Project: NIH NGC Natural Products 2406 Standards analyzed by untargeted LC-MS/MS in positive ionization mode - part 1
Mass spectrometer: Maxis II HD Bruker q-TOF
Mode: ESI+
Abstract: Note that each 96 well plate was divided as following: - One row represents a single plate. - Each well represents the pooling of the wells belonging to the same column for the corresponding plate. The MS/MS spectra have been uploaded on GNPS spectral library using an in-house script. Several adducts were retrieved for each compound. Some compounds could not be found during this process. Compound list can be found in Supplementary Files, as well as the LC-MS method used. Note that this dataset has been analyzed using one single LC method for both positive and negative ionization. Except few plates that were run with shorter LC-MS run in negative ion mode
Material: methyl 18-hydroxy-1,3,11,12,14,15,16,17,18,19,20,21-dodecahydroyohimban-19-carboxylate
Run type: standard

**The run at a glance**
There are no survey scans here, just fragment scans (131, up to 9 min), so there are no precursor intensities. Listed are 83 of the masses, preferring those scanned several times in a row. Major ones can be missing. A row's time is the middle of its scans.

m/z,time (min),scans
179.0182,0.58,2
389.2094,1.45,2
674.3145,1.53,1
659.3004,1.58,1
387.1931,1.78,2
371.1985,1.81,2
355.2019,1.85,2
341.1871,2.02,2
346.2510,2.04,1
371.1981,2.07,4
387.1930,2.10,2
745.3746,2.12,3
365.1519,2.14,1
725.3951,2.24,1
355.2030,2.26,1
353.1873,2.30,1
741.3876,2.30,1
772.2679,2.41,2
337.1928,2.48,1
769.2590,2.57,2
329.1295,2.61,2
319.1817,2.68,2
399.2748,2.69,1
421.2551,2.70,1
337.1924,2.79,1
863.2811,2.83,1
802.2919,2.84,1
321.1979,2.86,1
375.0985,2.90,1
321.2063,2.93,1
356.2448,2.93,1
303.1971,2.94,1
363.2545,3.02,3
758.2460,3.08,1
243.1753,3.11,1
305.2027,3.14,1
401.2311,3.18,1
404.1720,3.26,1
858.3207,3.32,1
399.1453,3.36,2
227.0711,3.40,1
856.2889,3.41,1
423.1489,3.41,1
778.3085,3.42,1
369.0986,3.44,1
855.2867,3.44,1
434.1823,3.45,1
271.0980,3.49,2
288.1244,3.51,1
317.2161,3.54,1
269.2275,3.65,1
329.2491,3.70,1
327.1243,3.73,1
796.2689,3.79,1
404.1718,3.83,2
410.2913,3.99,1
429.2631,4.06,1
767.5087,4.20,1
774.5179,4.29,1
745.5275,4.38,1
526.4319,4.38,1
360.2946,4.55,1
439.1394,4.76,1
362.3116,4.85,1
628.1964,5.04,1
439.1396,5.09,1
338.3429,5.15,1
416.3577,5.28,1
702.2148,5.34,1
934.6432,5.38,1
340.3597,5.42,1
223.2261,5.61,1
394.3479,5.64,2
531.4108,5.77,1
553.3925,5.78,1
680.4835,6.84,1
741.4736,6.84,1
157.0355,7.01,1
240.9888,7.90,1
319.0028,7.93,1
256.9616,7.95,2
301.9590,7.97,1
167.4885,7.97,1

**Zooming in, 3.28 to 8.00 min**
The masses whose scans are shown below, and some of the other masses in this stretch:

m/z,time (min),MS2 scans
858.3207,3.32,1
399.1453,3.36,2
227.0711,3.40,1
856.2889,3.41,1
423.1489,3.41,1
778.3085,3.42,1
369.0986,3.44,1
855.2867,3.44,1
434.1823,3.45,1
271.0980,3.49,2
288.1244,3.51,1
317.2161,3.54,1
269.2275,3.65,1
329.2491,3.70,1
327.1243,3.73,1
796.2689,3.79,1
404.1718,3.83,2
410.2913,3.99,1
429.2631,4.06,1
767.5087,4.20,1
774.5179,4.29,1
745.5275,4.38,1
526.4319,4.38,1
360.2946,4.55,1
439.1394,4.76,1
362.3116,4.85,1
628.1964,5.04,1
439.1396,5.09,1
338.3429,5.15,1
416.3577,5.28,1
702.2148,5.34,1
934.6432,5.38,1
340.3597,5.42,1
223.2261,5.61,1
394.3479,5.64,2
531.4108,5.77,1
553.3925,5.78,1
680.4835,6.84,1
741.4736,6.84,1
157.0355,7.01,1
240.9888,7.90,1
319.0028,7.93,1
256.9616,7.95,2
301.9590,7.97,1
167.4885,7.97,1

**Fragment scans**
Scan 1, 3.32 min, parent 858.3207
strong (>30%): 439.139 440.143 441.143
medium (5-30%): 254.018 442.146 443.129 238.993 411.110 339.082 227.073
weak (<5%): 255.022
Ion formula probably C42H52NO18+. Another ion of the same compound would help confirm this.

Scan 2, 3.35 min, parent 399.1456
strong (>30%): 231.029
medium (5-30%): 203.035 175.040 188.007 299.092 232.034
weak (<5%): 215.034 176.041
The ion is C22H23O7+.
Ranked candidates: 0.21 CC=C(C)C(=O)OC(COc1c2occc2c(OC)c2ccc(=O)oc12)C(C)(C)O as [M+H-H2O]+; 0.12 7H-Furo[3,2-g][1]benzopyran, 2-butenoic acid deriv., CC=C(C)C(=O)OC(COc1c2ccoc2c(OC)c2oc(=O)ccc12)C(C)(C)O as [M+H-H2O]+; 0.05 C=C(C)C(COc1c2occc2c(OC)c2ccc(=O)oc12)OC(=O)C(C)=CC as [M+H]+ (in silico); 0.62 something else

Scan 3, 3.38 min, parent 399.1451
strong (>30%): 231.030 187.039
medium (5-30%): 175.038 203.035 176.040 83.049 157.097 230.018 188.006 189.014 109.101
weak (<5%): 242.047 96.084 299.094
Ion formula probably C22H23O7+.

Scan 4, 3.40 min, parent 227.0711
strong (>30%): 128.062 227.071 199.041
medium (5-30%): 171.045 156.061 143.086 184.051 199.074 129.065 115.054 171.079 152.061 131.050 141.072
Losses from the precursor: C2H4 to 199.041, C3H2O3 to 141.072. Ion formula probably C14H11O3+. This scan alone may not settle the call.

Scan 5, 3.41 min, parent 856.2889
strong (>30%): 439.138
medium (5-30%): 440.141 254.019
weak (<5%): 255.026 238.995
The ion is C44H48NaO16+. What was isolated is the M+1 isotope of that ion.

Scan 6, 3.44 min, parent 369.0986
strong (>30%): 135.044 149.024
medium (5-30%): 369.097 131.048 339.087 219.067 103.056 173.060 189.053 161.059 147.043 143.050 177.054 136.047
Ion C20H17O7+, likely [M+H]+ of C20H16O7; structure open.
Ranked candidates: 0.11 Gmelanone, O=C1C2COC1(c1ccc3c(c1)OCO3)COC2c1ccc2c(c1)OCO2 as [M+H]+; 0.06 Arboreol, OC1(c2ccc3c(c2)OCO3)OCC2C(c3ccc4c(c3)OCO4)OCC21O as [M+H-H2O]+; 0.83 something else

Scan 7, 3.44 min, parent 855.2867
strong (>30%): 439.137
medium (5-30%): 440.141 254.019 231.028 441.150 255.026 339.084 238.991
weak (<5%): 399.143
The ion is C44H48NaO16+. Likely class: Coumarins and derivatives.

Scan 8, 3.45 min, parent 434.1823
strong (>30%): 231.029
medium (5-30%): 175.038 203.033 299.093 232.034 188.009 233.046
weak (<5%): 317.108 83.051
[M+NH4]+ of C22H24O8; best candidate, uncertain: CC=C(C)C(=O)OC(COc1c2occc2c(OC)c2ccc(=O)oc12)C(C)(C)O.
Ranked candidates for C22H24O8 [M+NH4]+: 0.52 CC=C(C)C(=O)OC(COc1c2occc2c(OC)c2ccc(=O)oc12)C(C)(C)O; 0.11 7H-Furo[3,2-g][1]benzopyran, 2-butenoic acid deriv., CC=C(C)C(=O)OC(COc1c2ccoc2c(OC)c2oc(=O)ccc12)C(C)(C)O; 0.37 something else

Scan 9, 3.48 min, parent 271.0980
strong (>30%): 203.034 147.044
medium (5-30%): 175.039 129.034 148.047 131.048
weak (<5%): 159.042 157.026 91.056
The ion is C16H15O4+.

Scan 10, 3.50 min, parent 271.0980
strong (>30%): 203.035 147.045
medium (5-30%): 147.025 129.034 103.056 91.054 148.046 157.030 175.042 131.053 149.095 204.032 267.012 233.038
The ion is C16H15O4+.

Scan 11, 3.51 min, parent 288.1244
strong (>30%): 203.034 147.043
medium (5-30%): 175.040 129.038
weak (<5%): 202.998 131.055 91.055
[M+NH4]+ of C16H14O4; best candidate, uncertain: Imperatorin, CC(C)=CCOc1c2occc2cc2ccc(=O)oc12.
Ranked candidates for C16H14O4 [M+NH4]+: 0.62 Imperatorin, CC(C)=CCOc1c2occc2cc2ccc(=O)oc12; 0.11 9-(2-methylbut-3-en-2-yloxy)furo[3,2-g]chromen-7-one, C=CC(C)(C)Oc1c2occc2cc2ccc(=O)oc12; 0.07 isoimperatorin, CC(C)=CCOc1c2ccoc2cc2oc(=O)ccc12; 0.06 Lanatin, CC(C)=CCOc1cc2occc2c2oc(=O)ccc12; 0.14 something else

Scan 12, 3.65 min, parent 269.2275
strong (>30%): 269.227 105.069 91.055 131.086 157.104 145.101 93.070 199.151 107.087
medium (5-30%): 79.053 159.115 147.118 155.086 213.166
Losses from the precursor: C4H8 to 213.166. Ion formula probably C20H29+.

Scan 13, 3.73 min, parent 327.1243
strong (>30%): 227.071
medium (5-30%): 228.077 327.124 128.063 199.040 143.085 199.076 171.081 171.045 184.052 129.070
Ion C19H19O5+, likely [M+H]+ of C19H18O5; structure open.

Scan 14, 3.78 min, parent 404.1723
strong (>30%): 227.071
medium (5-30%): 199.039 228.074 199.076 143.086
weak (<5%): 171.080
Ion C21H26NO7+, likely [M+NH4]+ of C21H22O7; structure open.
Ranked candidates for C21H22O7 [M+NH4]+: 0.21 Peucenidin, CC(=O)OC1c2c(ccc3ccc(=O)oc23)OC1C(C)(C)OC(=O)C=C(C)C; 0.10 Isoedultin, CC=C(C)C(=O)OC(C)(C)C1Oc2ccc3ccc(=O)oc3c2C1OC(C)=O; 0.07 CC(=O)OC1(C(C)(C)OC(=O)C=C(C)C)COc2ccc3ccc(=O)oc3c21; 0.07 Edultin, CC=C(C)C(=O)OC1c2c(ccc3ccc(=O)oc23)OC1C(C)(C)OC(C)=O; 0.04 CC=C(C)C(=O)OC1C(OC(C)=O)c2c(ccc3ccc(=O)oc23)OC1(C)C; 0.51 something else

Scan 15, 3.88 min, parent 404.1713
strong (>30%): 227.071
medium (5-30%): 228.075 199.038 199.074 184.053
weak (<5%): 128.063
Ion C21H26NO7+, likely [M+NH4]+ of C21H22O7; structure open. Likely class: Coumarins and derivatives.
Ranked candidates for C21H22O7 [M+NH4]+: 0.21 Peucenidin, CC(=O)OC1c2c(ccc3ccc(=O)oc23)OC1C(C)(C)OC(=O)C=C(C)C; 0.10 Isoedultin, CC=C(C)C(=O)OC(C)(C)C1Oc2ccc3ccc(=O)oc3c2C1OC(C)=O; 0.07 CC(=O)OC1(C(C)(C)OC(=O)C=C(C)C)COc2ccc3ccc(=O)oc3c21; 0.07 Edultin, CC=C(C)C(=O)OC1c2c(ccc3ccc(=O)oc23)OC1C(C)(C)OC(C)=O; 0.04 CC=C(C)C(=O)OC1C(OC(C)=O)c2c(ccc3ccc(=O)oc23)OC1(C)C; 0.51 something else

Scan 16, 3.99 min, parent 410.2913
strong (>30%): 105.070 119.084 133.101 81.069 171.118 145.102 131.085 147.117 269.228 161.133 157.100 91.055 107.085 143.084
Ion formula probably C23H40NO5+.

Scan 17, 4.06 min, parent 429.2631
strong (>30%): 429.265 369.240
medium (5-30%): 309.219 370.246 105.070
Ion C24H38NaO5+, likely [M+Na]+ of C24H38O5; structure open.

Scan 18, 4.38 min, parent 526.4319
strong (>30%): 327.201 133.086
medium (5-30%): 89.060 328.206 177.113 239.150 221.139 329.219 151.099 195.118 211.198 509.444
Ion C27H60NO8+, likely [M+NH4]+ of C27H56O8; structure open. Likely class: Organooxygen compounds.
Ranked candidates for C27H56O8 [M+NH4]+: 0.19 CCCCCCCCCCCCCOCCOCCOCCOCCOCCOCCOCCO; 0.10 CCCCCCCCCCCC(C)OCCOCCOCCOCCOCCOCCOCCO (in silico); 0.71 something else

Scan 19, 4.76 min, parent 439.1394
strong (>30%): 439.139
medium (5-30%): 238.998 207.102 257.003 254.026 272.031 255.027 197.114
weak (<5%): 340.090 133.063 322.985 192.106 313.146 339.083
Tentatively CC=C(C)C(=O)OC(COc1c2occc2c(OC)c2ccc(=O)oc12)C(C)(C)O or a related isomer (C22H24O8, [M+Na]+).
Ranked candidates for C22H24O8 [M+Na]+: 0.41 CC=C(C)C(=O)OC(COc1c2occc2c(OC)c2ccc(=O)oc12)C(C)(C)O; 0.13 7H-Furo[3,2-g][1]benzopyran, 2-butenoic acid deriv., CC=C(C)C(=O)OC(COc1c2ccoc2c(OC)c2oc(=O)ccc12)C(C)(C)O; 0.46 something else

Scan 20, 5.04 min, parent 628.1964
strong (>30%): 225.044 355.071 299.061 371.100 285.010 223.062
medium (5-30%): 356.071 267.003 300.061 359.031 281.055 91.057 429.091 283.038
Likely siloxane background ion.

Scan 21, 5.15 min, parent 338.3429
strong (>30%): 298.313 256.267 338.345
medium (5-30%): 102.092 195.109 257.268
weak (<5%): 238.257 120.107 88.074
The ion is C22H44NO+.
Ranked candidates for C22H43NO [M+H]+: 0.31 N-cyclohexylhexadecanamide, CCCCCCCCCCCCCCCC(=O)NC1CCCCC1; 0.69 something else

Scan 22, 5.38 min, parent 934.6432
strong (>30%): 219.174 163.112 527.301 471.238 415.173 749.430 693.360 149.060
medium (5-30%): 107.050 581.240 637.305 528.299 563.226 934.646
Ion formula probably C56H88NO10+.

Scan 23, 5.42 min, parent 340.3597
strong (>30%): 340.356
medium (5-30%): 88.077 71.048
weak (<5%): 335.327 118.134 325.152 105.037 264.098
The ion is C22H46NO+. This scan alone may not settle the call.

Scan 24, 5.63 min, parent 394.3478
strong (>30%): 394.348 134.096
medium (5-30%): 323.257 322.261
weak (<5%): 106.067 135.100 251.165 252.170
[M+H]+ of C28H43N, probably DODPA, CC(C)(C)CC(C)(C)c1ccc(Nc2ccc(C(C)(C)CC(C)(C)C)cc2)cc1.
Ranked candidates for C28H43N [M+H]+: 0.77 DODPA, CC(C)(C)CC(C)(C)c1ccc(Nc2ccc(C(C)(C)CC(C)(C)C)cc2)cc1; 0.23 something else

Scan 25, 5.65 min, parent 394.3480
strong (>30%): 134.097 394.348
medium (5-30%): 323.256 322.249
[M+H]+ of C28H43N; best candidate, uncertain: DODPA, CC(C)(C)CC(C)(C)c1ccc(Nc2ccc(C(C)(C)CC(C)(C)C)cc2)cc1. Likely class: Benzene and substituted derivatives.
Ranked candidates for C28H43N [M+H]+: 0.69 DODPA, CC(C)(C)CC(C)(C)c1ccc(Nc2ccc(C(C)(C)CC(C)(C)C)cc2)cc1; 0.12 CCCCCC(C)(C)c1ccc(Nc2ccc(C(C)(C)CCCCC)cc2)cc1; 0.04 CCC(C)(C)C(C)(C)c1ccc(Nc2ccc(C(C)(C)C(C)(C)CC)cc2)cc1; 0.15 something else

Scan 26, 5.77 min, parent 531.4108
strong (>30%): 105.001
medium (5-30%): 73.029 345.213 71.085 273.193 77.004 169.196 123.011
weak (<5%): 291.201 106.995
Ion C30H59O5S+, likely [M+H]+ of C30H58O5S; structure open. Likely class: Carboxylic acids and derivatives.
Ranked candidates for C30H58O5S [M+H]+: 0.44 Didodecyl 3,3'-sulphinylbispropionate, CCCCCCCCCCCCOC(=O)CC[S+]([O-])CCC(=O)OCCCCCCCCCCCC; 0.04 CCCCCCCCCCCCOC(=O)CCSCCC(=O)OCCCCCCC(O)CCCCC; 0.03 CCCCCCCCCCCCOC(=O)CCSCC(O)C(=O)OCCCCCCCCCCCC; 0.03 CCCCCCCCCCCCOC(=O)CCSCCC(=O)OCCCCCCCCCCCCO (in silico); 0.46 something else

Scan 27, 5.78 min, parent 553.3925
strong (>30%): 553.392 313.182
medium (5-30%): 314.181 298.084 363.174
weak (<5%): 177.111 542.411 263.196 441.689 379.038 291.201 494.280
Comes out with scan 26, and the two masses fit one molecule, C30H58O5S, as [M+H]+ there and [M+Na]+ here. So this ion is probably C30H58NaO5S+.
Ranked candidates for C30H58O5S [M+Na]+: 0.37 Didodecyl 3,3'-sulphinylbispropionate, CCCCCCCCCCCCOC(=O)CC[S+]([O-])CCC(=O)OCCCCCCCCCCCC; 0.63 something else

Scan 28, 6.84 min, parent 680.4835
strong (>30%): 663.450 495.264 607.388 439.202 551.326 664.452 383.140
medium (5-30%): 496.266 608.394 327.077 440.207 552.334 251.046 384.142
The ion is C42H67NO4P+. Likely class: Organic phosphoric acids and derivatives.

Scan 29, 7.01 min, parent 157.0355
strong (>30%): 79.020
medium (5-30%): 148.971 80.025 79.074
Ion formula probably C4H13O2S2+. This scan alone may not settle the call.

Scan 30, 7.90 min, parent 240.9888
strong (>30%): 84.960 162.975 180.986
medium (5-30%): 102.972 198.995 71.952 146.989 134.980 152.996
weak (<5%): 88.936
Likely inorganic or metal-containing ion.

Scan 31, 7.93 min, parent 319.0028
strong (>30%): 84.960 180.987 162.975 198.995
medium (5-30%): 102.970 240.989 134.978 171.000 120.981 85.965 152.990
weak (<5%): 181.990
Likely inorganic or metal-containing ion.

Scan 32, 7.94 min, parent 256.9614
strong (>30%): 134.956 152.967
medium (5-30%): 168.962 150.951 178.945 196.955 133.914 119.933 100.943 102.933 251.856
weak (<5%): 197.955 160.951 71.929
Likely inorganic or metal-containing ion.

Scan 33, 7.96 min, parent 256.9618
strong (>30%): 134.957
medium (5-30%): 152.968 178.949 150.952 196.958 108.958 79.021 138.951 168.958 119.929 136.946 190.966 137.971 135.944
Likely inorganic or metal-containing ion.

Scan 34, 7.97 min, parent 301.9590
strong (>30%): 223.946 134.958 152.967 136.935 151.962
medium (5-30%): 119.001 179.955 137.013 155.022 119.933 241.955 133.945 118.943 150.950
Likely inorganic or metal-containing ion.

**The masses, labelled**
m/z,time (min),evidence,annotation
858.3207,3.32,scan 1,tentatively C42H52NO18+
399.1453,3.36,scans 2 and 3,C22H23O7+
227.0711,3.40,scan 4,tentatively C14H11O3+
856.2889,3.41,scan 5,perhaps an isotope peak of C44H48NaO16+
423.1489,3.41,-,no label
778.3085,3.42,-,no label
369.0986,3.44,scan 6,probably C20H16O7 [M+H]+
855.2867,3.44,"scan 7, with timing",probably [2M+Na]+ of the molecule that gives 434.1823 (C22H24O8)
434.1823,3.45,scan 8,"tentatively CC=C(C)C(=O)OC(COc1c2occc2c(OC)c2ccc(=O)oc12)C(C)(C)O, C22H24O8 [M+NH4]+"
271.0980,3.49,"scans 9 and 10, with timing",probably [M+H]+ of the molecule that gives 288.1244 (tentatively Imperatorin)
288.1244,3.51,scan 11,"tentatively Imperatorin, C16H14O4 [M+NH4]+"
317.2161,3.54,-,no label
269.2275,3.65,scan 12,tentatively C20H29+
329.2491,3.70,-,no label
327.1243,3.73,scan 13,probably C19H18O5 [M+H]+
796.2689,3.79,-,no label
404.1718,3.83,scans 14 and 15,probably C21H22O7 [M+NH4]+
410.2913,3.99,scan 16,tentatively C23H40NO5+
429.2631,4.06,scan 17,probably C24H38O5 [M+Na]+
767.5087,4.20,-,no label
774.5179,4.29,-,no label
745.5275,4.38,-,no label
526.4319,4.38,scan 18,probably C27H56O8 [M+NH4]+
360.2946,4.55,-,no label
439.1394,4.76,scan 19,"tentatively CC=C(C)C(=O)OC(COc1c2occc2c(OC)c2ccc(=O)oc12)C(C)(C)O or an isomer, C22H24O8 [M+Na]+"
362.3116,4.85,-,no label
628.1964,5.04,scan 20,probably a siloxane background ion
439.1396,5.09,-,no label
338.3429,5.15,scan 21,C22H44NO+
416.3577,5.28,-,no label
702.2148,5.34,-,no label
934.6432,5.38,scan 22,tentatively C56H88NO10+
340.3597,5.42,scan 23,probably C22H46NO+
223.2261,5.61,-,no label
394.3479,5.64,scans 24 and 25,"likely DODPA, C28H43N [M+H]+, usually a lab contaminant"
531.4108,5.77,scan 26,probably C30H58O5S [M+H]+
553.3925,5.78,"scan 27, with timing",probably [M+Na]+ of the molecule that gives 531.4108 (C30H58O5S)
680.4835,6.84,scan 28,C42H67NO4P+
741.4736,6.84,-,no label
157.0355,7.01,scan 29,tentatively C4H13O2S2+
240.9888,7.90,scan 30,probably an inorganic or metal-containing ion
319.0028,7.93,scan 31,probably an inorganic or metal-containing ion
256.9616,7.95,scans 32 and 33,probably an inorganic or metal-containing ion
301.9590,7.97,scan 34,probably an inorganic or metal-containing ion
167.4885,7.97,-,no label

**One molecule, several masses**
- At 3.45 min, 2 masses probably come from one molecule, tentatively CC=C(C)C(=O)OC(COc1c2occc2c(OC)c2ccc(=O)oc12)C(C)(C)O (C22H24O8): 434.1823 [M+NH4]+ and 855.2867 [2M+Na]+.
- At 3.51 min, 2 masses probably come from one molecule, tentatively Imperatorin (C16H14O4): 288.1244 [M+NH4]+ and 271.0980 [M+H]+.
- At 5.77 min, 2 masses probably come from one molecule, C30H58O5S: 531.4108 [M+H]+ and 553.3925 [M+Na]+.